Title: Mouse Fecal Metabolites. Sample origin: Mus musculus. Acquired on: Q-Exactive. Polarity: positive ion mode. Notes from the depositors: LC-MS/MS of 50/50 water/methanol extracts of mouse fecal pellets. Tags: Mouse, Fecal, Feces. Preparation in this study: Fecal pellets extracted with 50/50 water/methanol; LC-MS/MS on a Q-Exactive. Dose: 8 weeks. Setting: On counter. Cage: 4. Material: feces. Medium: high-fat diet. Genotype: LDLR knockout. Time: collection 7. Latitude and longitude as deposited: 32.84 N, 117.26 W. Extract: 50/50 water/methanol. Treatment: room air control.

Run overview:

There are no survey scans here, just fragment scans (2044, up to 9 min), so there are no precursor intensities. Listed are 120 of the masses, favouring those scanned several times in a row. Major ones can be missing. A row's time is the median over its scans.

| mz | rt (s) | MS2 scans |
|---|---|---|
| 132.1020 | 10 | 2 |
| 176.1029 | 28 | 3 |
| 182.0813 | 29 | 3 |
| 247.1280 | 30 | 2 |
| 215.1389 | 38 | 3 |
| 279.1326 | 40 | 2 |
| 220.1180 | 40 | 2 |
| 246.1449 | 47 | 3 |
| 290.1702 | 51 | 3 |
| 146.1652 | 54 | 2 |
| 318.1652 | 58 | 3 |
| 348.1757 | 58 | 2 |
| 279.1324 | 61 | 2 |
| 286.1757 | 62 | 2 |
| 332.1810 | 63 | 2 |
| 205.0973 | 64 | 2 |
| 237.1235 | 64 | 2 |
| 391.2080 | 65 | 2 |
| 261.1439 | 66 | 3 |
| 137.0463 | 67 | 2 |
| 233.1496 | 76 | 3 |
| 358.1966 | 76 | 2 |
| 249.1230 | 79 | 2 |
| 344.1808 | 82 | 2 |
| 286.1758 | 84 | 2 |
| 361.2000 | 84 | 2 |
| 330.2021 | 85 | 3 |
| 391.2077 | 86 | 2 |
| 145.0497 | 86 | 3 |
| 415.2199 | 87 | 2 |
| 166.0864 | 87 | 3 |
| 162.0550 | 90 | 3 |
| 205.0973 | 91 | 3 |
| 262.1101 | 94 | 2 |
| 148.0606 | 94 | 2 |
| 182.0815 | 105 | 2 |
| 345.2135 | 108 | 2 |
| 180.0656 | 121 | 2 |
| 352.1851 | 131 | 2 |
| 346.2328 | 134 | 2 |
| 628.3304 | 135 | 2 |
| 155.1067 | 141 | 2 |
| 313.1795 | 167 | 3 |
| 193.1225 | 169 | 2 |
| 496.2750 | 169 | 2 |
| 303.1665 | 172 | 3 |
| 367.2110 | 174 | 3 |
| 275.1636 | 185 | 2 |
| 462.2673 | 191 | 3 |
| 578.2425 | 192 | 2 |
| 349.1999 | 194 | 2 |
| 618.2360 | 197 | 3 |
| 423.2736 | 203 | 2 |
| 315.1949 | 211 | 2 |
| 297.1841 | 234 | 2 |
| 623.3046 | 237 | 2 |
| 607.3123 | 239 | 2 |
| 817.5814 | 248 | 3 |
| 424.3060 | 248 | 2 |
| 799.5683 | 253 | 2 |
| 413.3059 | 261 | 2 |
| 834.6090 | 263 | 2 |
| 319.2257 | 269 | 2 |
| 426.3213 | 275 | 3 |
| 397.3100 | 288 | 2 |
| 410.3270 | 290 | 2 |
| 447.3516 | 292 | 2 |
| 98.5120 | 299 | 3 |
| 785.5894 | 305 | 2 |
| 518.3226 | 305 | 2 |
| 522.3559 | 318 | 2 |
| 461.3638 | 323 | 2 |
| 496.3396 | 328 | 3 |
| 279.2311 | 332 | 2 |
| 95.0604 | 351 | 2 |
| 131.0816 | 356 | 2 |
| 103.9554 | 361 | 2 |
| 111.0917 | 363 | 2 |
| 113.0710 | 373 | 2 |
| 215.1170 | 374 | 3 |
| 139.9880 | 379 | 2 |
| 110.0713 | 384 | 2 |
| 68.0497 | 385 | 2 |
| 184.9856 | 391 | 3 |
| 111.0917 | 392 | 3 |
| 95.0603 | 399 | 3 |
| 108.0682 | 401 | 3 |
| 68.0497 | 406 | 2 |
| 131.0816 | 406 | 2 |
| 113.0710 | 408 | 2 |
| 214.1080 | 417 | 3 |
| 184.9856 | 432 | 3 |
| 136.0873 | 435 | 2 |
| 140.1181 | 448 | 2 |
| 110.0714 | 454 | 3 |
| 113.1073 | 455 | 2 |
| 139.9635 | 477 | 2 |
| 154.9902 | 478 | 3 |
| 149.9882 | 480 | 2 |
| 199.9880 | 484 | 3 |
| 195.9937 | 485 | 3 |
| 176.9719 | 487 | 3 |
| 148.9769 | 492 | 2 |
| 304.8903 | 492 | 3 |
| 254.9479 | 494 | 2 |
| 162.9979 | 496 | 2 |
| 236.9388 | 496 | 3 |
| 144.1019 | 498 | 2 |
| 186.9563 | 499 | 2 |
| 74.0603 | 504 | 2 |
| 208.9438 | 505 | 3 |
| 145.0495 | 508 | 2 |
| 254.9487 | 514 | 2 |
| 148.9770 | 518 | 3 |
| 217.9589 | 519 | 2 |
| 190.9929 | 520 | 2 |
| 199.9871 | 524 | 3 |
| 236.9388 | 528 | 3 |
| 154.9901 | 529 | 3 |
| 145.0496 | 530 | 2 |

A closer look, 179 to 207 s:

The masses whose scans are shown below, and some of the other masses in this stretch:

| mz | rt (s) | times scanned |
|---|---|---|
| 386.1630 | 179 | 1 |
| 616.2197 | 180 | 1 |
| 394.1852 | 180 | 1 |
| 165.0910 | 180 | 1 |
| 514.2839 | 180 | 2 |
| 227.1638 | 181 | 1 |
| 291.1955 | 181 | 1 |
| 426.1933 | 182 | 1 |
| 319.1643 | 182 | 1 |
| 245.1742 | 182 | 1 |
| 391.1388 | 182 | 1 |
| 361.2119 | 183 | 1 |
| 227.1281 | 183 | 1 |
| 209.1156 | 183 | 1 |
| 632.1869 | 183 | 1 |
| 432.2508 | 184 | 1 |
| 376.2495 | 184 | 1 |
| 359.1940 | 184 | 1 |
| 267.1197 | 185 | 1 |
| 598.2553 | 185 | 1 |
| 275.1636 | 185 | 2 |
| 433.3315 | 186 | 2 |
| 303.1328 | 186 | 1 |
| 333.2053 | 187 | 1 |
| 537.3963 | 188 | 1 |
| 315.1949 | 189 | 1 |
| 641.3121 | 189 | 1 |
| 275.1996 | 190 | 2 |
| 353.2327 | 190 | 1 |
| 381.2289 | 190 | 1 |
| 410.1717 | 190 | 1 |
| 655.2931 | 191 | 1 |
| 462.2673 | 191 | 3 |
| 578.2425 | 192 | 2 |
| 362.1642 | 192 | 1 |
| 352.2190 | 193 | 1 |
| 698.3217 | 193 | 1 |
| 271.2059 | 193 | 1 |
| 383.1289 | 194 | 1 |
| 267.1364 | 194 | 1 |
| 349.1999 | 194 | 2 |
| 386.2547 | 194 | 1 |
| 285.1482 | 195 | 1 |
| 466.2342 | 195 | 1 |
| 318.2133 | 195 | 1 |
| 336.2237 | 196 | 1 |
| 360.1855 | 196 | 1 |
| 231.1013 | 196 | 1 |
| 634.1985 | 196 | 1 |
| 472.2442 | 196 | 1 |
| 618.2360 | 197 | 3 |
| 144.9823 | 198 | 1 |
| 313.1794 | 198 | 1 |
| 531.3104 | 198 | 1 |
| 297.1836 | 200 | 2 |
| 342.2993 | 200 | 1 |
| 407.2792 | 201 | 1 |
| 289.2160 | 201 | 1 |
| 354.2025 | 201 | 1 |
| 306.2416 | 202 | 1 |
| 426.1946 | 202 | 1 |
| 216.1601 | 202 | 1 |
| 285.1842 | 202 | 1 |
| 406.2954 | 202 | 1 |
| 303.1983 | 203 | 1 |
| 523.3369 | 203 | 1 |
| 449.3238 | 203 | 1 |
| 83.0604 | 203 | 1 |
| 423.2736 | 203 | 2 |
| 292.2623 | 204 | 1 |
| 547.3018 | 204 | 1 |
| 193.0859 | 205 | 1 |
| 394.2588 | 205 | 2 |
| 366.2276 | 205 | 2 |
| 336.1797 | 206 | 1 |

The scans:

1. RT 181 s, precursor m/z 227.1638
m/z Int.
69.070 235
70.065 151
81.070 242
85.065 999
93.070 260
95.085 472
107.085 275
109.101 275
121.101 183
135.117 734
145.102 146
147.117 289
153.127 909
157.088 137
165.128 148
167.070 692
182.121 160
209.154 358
Losses from the precursor: H2O to 209.154. Low-mass fragments fit 135.117 C10H15+, 121.101 C9H13+, 109.101 C8H13+, 107.085 C8H11+, 95.085 C7H11+, 93.070 C7H9+, 81.070 C6H9+, 69.070 C5H9+.

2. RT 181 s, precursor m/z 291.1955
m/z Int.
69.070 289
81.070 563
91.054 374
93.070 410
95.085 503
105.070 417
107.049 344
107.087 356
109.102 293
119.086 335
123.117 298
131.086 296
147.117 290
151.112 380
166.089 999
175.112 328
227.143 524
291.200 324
Ion formula C18H27O3+; adduct and structure open. (p = 0.99).
Peaks: 227.143 C16H19O+ | 175.112 C12H15O+ | 151.112 C10H15O+ | 147.117 C11H15+ | 131.086 C10H11+ | 123.117 C9H15+ | 119.086 C9H11+ | 109.102 C8H13+ | 107.087 C8H11+ | 107.049 C7H7O+ | 105.070 C8H9+ | 95.085 C7H11+ | 93.070 C7H9+ | 91.054 C7H7+ | 81.070 C6H9+ | 69.070 C5H9+

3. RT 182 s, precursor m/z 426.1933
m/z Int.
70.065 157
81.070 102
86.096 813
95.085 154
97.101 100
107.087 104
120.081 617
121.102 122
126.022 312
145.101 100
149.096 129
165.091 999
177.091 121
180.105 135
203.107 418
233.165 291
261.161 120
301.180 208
Best ion formula, uncertain: C21H32NO6S+. (p = 0.72).
Peaks: 301.180 C19H25O3+ | 203.107 C13H15O2+ | 180.105 C7H18NO2S+ | 177.091 C11H13O2+ | 165.091 C10H13O2+ | 149.096 C10H13O+ | 145.101 C11H13+ | 126.022 C2H8NO3S+ | 121.102 C9H13+ | 120.081 C8H10N+ | 107.087 C8H11+ | 97.101 C7H13+ | 95.085 C7H11+ | 86.096 C5H12N+ | 81.070 C6H9+ | 70.065 C4H8N+

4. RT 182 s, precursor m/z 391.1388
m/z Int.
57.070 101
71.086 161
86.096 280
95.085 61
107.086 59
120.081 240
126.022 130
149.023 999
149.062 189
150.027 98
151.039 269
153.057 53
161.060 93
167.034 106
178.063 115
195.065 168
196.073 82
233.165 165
Low-mass fragments fit 120.081 C8H10N+, 107.086 C8H11+, 95.085 C7H11+, 86.096 C5H12N+, 71.086 C5H11+, 57.070 C4H9+. Commonly read as 120.081 (phenylalanine immonium), 86.096 (leucine or isoleucine immonium), though other structures fit. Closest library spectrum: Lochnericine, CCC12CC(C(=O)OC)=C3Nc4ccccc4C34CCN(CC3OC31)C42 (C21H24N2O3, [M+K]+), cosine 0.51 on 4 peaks; too weak to name it.

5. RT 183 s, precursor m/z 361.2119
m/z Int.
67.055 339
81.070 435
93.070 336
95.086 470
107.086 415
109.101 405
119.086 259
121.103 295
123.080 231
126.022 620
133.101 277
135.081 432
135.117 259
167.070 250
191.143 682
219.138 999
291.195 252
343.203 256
Losses from the precursor: H2O to 343.203. Formula candidates: C20H29N2O4+ 0.66. Top candidate: [M+H]+ of C20H28N2O4. Assuming C20H29N2O4+: fragment formulas: 343.203 C20H27N2O3+, 291.195 C18H27O3+, 219.138 C14H19O2+, 191.143 C13H19O+, 167.070 C9H11O3+, 135.117 C10H15+, 135.081 C9H11O+, 133.101 C10H13+, 123.080 C8H11O+, 119.086 C9H11+, 109.101 C8H13+, 107.086 C8H11+, 95.086 C7H11+, 93.070 C7H9+, 81.070 C6H9+, 67.055 C5H7+.

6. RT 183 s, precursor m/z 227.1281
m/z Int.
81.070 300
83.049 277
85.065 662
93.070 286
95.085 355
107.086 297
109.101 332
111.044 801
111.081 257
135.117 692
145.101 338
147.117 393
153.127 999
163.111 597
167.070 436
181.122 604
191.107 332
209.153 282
Formula only (level 4): C12H18O4, [M+H]+.
Peaks: 191.107 C12H15O2+ loss of 2 H2O | 181.122 C11H17O2+ loss of CH2O2 | 167.070 C9H11O3+ loss of C3H8O | 163.111 C11H15O+ loss of CH2O2 + H2O | 153.127 C10H17O+ loss of C2H2O3 | 147.117 C11H15+ loss of CH4O4 | 145.101 C11H13+ | 135.117 C10H15+ loss of C2H4O4 | 111.081 C7H11O+ | 111.044 C6H7O2+ | 109.101 C8H13+ | 107.086 C8H11+ | 95.085 C7H11+ | 93.070 C7H9+ | 85.065 C5H9O+ | 83.049 C5H7O+ | 81.070 C6H9+

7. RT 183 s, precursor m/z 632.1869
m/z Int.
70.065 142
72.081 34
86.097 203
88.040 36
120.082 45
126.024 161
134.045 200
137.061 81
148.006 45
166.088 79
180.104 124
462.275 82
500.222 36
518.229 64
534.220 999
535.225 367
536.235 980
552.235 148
Low-mass fragments fit 86.097 C5H12N+, 70.065 C4H8N+.

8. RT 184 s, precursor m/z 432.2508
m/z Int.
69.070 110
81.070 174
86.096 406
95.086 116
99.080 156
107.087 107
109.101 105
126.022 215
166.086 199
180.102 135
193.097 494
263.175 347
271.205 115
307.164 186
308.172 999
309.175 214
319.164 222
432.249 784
Best ion formula, uncertain: C23H34N3O5+. This ion alone may not settle the call. (p = 0.72).
Peaks: 432.249 C23H34N3O5+ precursor | 319.164 C17H23N2O4+ | 307.164 C16H23N2O4+ | 271.205 C19H27O+ | 263.175 C15H23N2O2+ | 193.097 C10H13N2O2+ | 180.102 C10H14NO2+ | 166.086 C9H12NO2+ | 109.101 C8H13+ | 107.087 C8H11+ | 99.080 C6H11O+ | 95.086 C7H11+ | 86.096 C5H12N+ | 81.070 C6H9+ | 69.070 C5H9+

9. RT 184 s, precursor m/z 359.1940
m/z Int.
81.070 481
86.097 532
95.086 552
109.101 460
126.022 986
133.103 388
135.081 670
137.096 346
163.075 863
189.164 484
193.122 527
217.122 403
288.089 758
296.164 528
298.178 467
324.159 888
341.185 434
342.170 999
Ion formula C20H27N2O4+; adduct and structure open. A better scan would help confirm this. (p = 0.91).
Peaks: 342.170 C20H24NO4+ loss of NH3 | 341.185 C20H25N2O3+ loss of H2O | 324.159 C20H22NO3+ loss of H2O + NH3 | 298.178 C19H24NO2+ loss of CH3NO2 | 296.164 C19H22NO2+ loss of CH5NO2 | 217.122 C14H17O2+ | 193.122 C12H17O2+ | 189.164 C14H21+ | 163.075 C10H11O2+ | 137.096 C9H13O+ | 135.081 C9H11O+ | 109.101 C8H13+ | 95.086 C7H11+ | 86.097 C5H12N+ | 81.070 C6H9+

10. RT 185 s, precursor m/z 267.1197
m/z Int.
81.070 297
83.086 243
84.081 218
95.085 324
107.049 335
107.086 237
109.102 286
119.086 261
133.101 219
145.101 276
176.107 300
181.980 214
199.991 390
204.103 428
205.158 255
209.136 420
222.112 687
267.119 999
Low-mass fragments fit 109.102 C8H13+, 107.086 C8H11+, 95.085 C7H11+, 84.081 C5H10N+, 83.086 C6H11+, 81.070 C6H9+. Commonly read as 84.081 (lysine or pipecolate immonium), though other structures fit.

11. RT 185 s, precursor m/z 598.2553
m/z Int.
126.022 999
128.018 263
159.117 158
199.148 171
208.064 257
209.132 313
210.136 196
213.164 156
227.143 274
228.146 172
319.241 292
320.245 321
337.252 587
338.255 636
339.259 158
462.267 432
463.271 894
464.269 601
Low-mass fragments fit 159.117 C12H15+.

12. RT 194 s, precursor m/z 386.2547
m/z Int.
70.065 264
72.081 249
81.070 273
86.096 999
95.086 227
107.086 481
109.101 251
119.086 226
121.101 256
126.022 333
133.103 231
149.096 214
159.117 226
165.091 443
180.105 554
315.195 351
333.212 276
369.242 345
Best ion formula, uncertain: C20H36NO6+. (p = 0.76).
Peaks: 315.195 C20H27O3+ | 165.091 C10H13O2+ | 159.117 C12H15+ | 149.096 C10H13O+ | 121.101 C9H13+ | 119.086 C9H11+ | 109.101 C8H13+ | 107.086 C8H11+ | 95.086 C7H11+ | 81.070 C6H9+

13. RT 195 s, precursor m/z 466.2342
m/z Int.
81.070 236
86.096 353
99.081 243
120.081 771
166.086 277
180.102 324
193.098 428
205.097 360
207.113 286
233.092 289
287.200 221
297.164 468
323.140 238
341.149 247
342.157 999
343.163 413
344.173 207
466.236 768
Low-mass fragments fit 120.081 C8H10N+, 86.096 C5H12N+, 81.070 C6H9+. Commonly read as 120.081 (phenylalanine immonium), 86.096 (leucine or isoleucine immonium), though other structures fit. Formula candidates: C26H32N3O5+ 0.20.

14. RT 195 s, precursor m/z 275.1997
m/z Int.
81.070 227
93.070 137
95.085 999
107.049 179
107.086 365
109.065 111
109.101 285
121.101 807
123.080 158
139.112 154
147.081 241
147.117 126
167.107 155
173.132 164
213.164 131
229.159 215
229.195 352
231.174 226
Ion formula C18H27O2+; adduct and structure open. (p = 1.00).
Peaks: 231.174 C16H23O+ loss of C2H4O | 229.195 C17H25+ loss of CH2O2 | 229.159 C16H21O+ loss of C2H6O | 213.164 C16H21+ loss of C2H6O2 | 173.132 C13H17+ | 167.107 C10H15O2+ | 147.117 C11H15+ | 147.081 C10H11O+ | 139.112 C9H15O+ | 123.080 C8H11O+ | 121.101 C9H13+ | 109.101 C8H13+ | 109.065 C7H9O+ | 107.086 C8H11+ | 107.049 C7H7O+ | 95.085 C7H11+ | 93.070 C7H9+ | 81.070 C6H9+

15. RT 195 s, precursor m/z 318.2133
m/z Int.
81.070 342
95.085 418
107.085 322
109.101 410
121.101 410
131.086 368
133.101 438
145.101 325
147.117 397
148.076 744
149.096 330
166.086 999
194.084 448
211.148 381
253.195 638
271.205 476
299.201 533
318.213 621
Best ion formula, uncertain: C20H29O3+. The selected precursor is its M+1 isotope peak. (p = 0.89)

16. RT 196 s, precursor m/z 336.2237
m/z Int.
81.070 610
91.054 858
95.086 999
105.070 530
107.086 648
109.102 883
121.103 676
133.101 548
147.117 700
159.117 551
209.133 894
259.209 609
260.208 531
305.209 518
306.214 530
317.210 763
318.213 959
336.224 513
Best ion formula, uncertain: C20H31O4+. The selected precursor is its M+1 isotope peak. (p = 0.89)

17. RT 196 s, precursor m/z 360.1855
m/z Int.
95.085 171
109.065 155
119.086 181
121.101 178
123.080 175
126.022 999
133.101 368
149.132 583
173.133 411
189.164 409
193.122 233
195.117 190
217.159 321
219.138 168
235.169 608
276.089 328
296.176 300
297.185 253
Likely formula C17H29NO5S ([M+H]+, ion C17H30NO5S+). (p = 0.71).
Peaks: 276.089 C11H18NO5S+ loss of C6H12 | 235.169 C15H23O2+ | 219.138 C14H19O2+ | 217.159 C15H21O+ | 195.117 C15H15+ | 193.122 C12H17O2+ | 189.164 C14H21+ | 173.133 C13H17+ | 149.132 C11H17+ | 133.101 C10H13+ | 126.022 C2H8NO3S+ | 123.080 C8H11O+ | 121.101 C9H13+ | 119.086 C9H11+ | 109.065 C7H9O+ | 95.085 C7H11+

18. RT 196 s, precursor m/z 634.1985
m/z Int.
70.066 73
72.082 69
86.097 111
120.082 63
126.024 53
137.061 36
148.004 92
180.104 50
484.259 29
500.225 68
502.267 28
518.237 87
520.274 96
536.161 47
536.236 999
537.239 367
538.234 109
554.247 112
Low-mass fragments fit 86.097 C5H12N+, 72.082 C4H10N+, 70.066 C4H8N+.

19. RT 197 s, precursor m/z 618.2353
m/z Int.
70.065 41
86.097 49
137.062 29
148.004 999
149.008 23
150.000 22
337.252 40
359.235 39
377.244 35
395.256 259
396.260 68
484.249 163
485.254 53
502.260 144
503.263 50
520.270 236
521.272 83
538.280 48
[M+Na]+ of C26H45NO10S2; a weak lead is 3-Sulfocholyltaurine, CC(CCC(=O)NCCS(=O)(=O)O)C1CCC2C3C(O)CC4CC(OS(=O)(=O)O)CCC4(C)C3CC(O)C12C or something close to it. (p = 0.52). Class: Steroids and steroid derivatives.
Peaks: 538.280 C26H45NNaO7S+ loss of SO3 | 520.270 C26H43NNaO6S+ loss of H2O4S | 86.097 C5H12N+ | 70.065 C4H8N+
Structure candidates for C26H45NO10S2 [M+Na]+, most likely first: 3-Sulfocholyltaurine, CC(CCC(=O)NCCS(=O)(=O)O)C1CCC2C3C(O)CC4CC(OS(=O)(=O)O)CCC4(C)C3CC(O)C12C: 14% | CC(CCC(=O)NCCS(=O)(=O)O)C1CCC2C3C(OS(=O)(=O)O)CC4CC(O)CCC4(C)C3CC(O)C12C: 9% | CC(CCC(=O)NCCS(=O)(=O)O)C1CCC2C3C(OS(=O)(=O)O)C(O)C4CC(O)CCC4(C)C3CCC12C: 7% | not listed: 70%

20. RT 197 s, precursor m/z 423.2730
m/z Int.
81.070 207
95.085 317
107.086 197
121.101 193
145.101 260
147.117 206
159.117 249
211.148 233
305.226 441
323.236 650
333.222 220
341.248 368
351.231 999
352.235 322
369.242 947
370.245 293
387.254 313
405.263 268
Losses from the precursor: H2O to 405.263, 2 H2O to 387.254, 3 H2O to 369.242. Low-mass fragments fit 159.117 C12H15+, 147.117 C11H15+, 145.101 C11H13+, 121.101 C9H13+, 107.086 C8H11+, 95.085 C7H11+, 81.070 C6H9+.

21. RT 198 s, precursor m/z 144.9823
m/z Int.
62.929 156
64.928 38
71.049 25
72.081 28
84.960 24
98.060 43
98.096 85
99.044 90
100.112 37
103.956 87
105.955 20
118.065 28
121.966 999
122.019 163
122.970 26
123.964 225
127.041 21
Likely inorganic or metal-containing ion. (p = 0.80)

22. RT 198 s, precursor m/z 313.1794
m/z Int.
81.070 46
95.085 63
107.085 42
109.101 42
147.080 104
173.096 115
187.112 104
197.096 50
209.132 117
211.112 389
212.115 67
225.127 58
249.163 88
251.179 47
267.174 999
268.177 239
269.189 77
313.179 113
Ion formula C20H25O3+; adduct and structure open. (p = 1.00).
Peaks: 313.179 C20H25O3+ precursor | 269.189 C19H25O+ loss of CO2 | 267.174 C19H23O+ loss of CH2O2 | 251.179 C19H23+ loss of CH2O3 | 249.163 C19H21+ loss of CH2O2 + H2O | 225.127 C16H17O+ loss of C4H8O2 | 211.112 C15H15O+ | 209.132 C16H17+ | 197.096 C14H13O+ | 187.112 C13H15O+ | 173.096 C12H13O+ | 147.080 C10H11O+ | 109.101 C8H13+ | 107.085 C8H11+ | 95.085 C7H11+ | 81.070 C6H9+

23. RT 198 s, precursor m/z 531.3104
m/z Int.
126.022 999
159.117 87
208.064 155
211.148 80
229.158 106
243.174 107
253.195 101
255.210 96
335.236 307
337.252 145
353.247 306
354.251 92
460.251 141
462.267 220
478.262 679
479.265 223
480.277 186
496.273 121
Best ion formula, uncertain: C26H47N2O7S+. (p = 0.67). Class: Steroids and steroid derivatives.
Peaks: 496.273 C26H42NO6S+ loss of H2O + NH3 | 478.262 C26H40NO5S+ loss of 2 H2O + NH3 | 460.251 C26H38NO4S+ | 255.210 C19H27+ | 253.195 C19H25+ | 243.174 C17H23O+ | 229.158 C16H21O+ | 211.148 C16H19+ | 208.064 C7H14NO4S+ | 159.117 C12H15+ | 126.022 C2H8NO3S+
Structure candidates for C26H43NO7S [M+NH4]+, most likely first: CC(CCC(=O)NCCS(=O)(=O)O)C1CCC2C3C(=O)C(O)C4CC(O)CCC4(C)C3CCC12C (in silico): 14% | not listed: 86%

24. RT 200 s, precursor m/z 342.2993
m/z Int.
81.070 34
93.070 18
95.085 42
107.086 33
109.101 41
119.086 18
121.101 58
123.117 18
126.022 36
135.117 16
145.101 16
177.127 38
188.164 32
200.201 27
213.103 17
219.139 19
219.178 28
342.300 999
Best ion formula, uncertain: C20H40NO3+. (p = 0.73).
Peaks: 342.300 C20H40NO3+ precursor | 200.201 C12H26NO+ | 188.164 C10H22NO2+ | 177.127 C12H17O+ | 145.101 C11H13+ | 135.117 C10H15+ | 123.117 C9H15+ | 121.101 C9H13+ | 119.086 C9H11+ | 109.101 C8H13+ | 107.086 C8H11+ | 95.085 C7H11+ | 93.070 C7H9+ | 81.070 C6H9+

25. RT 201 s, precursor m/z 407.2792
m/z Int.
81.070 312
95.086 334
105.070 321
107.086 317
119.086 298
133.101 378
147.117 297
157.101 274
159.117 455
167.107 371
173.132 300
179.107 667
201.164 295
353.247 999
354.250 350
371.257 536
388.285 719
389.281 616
Likely formula C24H38O5 ([M+H]+, ion C24H39O5+). (p = 0.96). Class: Steroids and steroid derivatives.
Peaks: 371.257 C24H35O3+ loss of 2 H2O | 353.247 C24H33O2+ loss of 3 H2O | 201.164 C15H21+ | 179.107 C11H15O2+ | 173.132 C13H17+ | 167.107 C10H15O2+ | 159.117 C12H15+ | 157.101 C12H13+ | 147.117 C11H15+ | 133.101 C10H13+ | 119.086 C9H11+ | 107.086 C8H11+ | 105.070 C8H9+ | 95.086 C7H11+ | 81.070 C6H9+

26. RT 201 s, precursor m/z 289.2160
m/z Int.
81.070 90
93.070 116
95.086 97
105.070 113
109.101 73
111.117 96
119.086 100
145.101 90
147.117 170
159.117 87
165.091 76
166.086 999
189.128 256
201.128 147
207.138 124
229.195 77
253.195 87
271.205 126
Ion formula C19H29O2+; adduct and structure open. A better scan would help confirm this. (p = 0.94).
Peaks: 271.205 C19H27O+ loss of H2O | 253.195 C19H25+ loss of 2 H2O | 229.195 C17H25+ loss of C2H4O2 | 207.138 C13H19O2+ loss of C6H10 | 201.128 C14H17O+ loss of C5H12O | 189.128 C13H17O+ | 165.091 C10H13O2+ | 159.117 C12H15+ | 147.117 C11H15+ | 145.101 C11H13+ | 119.086 C9H11+ | 111.117 C8H15+ | 109.101 C8H13+ | 105.070 C8H9+ | 95.086 C7H11+ | 93.070 C7H9+ | 81.070 C6H9+

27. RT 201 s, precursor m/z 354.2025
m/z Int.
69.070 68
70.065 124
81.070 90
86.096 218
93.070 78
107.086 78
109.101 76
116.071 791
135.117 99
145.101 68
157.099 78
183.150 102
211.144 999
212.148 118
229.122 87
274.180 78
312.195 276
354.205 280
Likely formula C17H27N3O5 ([M+H]+, ion C17H28N3O5+). (p = 0.72).
Peaks: 354.205 C17H28N3O5+ precursor | 229.122 C15H17O2+ | 211.144 C11H19N2O2+ | 183.150 C10H19N2O+ | 145.101 C11H13+ | 135.117 C10H15+ | 116.071 C5H10NO2+ | 109.101 C8H13+ | 107.086 C8H11+ | 93.070 C7H9+ | 86.096 C5H12N+ | 81.070 C6H9+ | 70.065 C4H8N+ | 69.070 C5H9+

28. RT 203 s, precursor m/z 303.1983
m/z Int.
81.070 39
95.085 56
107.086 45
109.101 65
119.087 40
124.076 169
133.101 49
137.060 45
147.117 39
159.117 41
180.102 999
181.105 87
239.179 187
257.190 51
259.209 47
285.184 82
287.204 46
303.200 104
Ion formula C19H27O3+; adduct and structure open. Some main peaks are unassigned, so the spectrum may be mixed.

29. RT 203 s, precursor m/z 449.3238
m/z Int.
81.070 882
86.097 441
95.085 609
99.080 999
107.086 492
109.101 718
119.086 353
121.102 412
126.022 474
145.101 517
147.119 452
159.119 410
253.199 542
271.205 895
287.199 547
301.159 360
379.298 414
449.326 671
Low-mass fragments fit 145.101 C11H13+, 121.102 C9H13+, 119.086 C9H11+, 109.101 C8H13+, 107.086 C8H11+, 95.085 C7H11+, 86.097 C5H12N+, 81.070 C6H9+. Commonly read as 86.097 (leucine or isoleucine immonium), though other structures fit.

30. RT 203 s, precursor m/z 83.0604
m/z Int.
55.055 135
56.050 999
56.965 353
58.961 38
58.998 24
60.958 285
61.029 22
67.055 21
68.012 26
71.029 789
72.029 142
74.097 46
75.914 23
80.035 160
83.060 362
Ion formula C4H7N2+; adduct and structure open. A better scan would help confirm this. Some main peaks are unassigned, so the spectrum may be mixed.

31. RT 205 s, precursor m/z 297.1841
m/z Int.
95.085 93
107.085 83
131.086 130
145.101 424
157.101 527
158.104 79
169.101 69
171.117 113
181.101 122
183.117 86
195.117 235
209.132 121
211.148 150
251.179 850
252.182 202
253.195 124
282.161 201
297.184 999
Ion formula C20H25O2+; adduct and structure open. (p = 1.00).
Peaks: 297.184 C20H25O2+ precursor | 253.195 C19H25+ loss of CO2 | 251.179 C19H23+ loss of CH2O2 | 211.148 C16H19+ loss of C4H6O2 | 209.132 C16H17+ loss of C4H8O2 | 195.117 C15H15+ | 183.117 C14H15+ | 181.101 C14H13+ | 171.117 C13H15+ | 169.101 C13H13+ | 157.101 C12H13+ | 145.101 C11H13+ | 131.086 C10H11+ | 107.085 C8H11+ | 95.085 C7H11+
Structure candidates, most likely first: CC(C)(O)c1ccc2c(c1)C(O)CC1C(C)(C(=O)O)CCCC21C as [M+H-2H2O]+: 19% | C=C(C)c1ccc2c(c1)C=CC1C(C)(C(=O)O)CCCC21C as [M+H]+: 5% | not listed: 76%

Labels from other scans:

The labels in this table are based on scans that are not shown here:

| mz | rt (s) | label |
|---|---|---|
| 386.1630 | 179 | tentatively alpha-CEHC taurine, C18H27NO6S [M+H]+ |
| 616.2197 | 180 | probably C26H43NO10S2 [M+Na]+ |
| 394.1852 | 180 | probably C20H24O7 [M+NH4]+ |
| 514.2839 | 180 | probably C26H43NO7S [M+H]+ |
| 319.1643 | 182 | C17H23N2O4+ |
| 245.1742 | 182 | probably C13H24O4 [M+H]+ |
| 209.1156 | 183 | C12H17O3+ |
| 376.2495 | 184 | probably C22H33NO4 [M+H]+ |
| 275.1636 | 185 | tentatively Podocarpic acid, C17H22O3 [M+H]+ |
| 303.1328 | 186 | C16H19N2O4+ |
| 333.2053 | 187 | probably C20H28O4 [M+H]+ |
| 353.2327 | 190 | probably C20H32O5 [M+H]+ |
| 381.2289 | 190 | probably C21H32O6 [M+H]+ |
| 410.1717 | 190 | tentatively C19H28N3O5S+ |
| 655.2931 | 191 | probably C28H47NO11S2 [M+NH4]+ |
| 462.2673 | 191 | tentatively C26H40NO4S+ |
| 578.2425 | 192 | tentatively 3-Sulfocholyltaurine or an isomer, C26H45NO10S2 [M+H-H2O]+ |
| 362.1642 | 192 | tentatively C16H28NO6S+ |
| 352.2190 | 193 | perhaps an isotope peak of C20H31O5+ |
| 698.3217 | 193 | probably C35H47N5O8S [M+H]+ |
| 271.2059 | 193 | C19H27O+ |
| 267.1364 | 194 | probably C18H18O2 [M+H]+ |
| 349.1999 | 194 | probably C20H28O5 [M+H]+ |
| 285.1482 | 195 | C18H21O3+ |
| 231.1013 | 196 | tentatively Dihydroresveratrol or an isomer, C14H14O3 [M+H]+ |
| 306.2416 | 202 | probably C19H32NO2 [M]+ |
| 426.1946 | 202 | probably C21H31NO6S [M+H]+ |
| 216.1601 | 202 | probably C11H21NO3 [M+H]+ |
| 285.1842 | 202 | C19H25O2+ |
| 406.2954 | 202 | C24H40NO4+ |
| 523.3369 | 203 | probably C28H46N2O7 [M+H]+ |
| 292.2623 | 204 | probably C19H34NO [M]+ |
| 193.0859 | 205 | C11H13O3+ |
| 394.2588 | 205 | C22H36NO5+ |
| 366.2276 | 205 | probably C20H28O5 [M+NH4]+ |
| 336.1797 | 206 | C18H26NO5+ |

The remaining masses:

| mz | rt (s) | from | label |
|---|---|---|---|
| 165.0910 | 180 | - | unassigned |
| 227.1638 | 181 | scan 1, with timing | probably [M+H-H2O]+ of the molecule that gives 245.1742 (C13H24O4) |
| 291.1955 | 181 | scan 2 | C18H27O3+ |
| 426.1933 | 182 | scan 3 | tentatively C21H32NO6S+ |
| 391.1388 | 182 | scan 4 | unassigned |
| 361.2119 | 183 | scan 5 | unassigned |
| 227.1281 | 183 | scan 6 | probably C12H18O4 [M+H]+ |
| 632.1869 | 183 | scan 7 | unassigned |
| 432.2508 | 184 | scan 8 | tentatively C23H34N3O5+ |
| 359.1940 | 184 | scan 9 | probably C20H27N2O4+ |
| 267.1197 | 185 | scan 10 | unassigned |
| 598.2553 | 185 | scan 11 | unassigned |
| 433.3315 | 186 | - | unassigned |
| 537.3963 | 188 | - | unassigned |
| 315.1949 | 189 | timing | probably [M+H-H2O]+ of the molecule that gives 333.2053 (C20H28O4) |
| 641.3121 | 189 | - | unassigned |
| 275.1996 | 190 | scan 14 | C18H27O2+ |
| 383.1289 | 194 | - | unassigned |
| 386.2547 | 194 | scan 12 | tentatively C20H36NO6+ |
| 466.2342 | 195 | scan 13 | unassigned |
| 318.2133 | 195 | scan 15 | perhaps an isotope peak of C20H29O3+ |
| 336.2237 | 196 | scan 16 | perhaps an isotope peak of C20H31O4+ |
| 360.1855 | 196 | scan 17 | probably C17H29NO5S [M+H]+ |
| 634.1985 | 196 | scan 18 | unassigned |
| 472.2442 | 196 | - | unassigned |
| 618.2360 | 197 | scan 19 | tentatively 3-Sulfocholyltaurine or an isomer, C26H45NO10S2 [M+Na]+ |
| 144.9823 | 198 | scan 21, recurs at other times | probably an inorganic or metal-containing ion (perhaps background, or a peak's tail) |
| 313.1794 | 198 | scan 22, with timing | probably [M+H-2H2O]+ of the molecule that gives 349.1999 (C20H28O5) |
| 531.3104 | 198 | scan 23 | tentatively C26H47N2O7S+ |
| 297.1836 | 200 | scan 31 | C20H25O2+ |
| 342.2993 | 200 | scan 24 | tentatively C20H40NO3+ |
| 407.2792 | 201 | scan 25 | probably C24H38O5 [M+H]+ |
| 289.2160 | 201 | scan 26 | probably C19H29O2+ |
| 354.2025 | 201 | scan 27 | probably C17H27N3O5 [M+H]+ |
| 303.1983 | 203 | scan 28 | probably C19H27O3+ (the spectrum may be mixed) |
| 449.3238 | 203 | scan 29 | unassigned |
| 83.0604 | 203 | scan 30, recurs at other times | probably C4H7N2+ (the spectrum may be mixed) (perhaps background, or a peak's tail) |
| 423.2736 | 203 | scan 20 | unassigned |
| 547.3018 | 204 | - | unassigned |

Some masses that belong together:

- At 182 s, 2 masses probably come from one molecule, C13H24O4: 245.1742 [M+H]+ and 227.1638 [M+H-H2O]+.
- At 187 s, 2 masses probably come from one molecule, C20H28O4: 333.2053 [M+H]+ and 315.1949 [M+H-H2O]+.
- At 194 s, 2 masses probably come from one molecule, C20H28O5: 349.1999 [M+H]+ and 313.1794 [M+H-2H2O]+.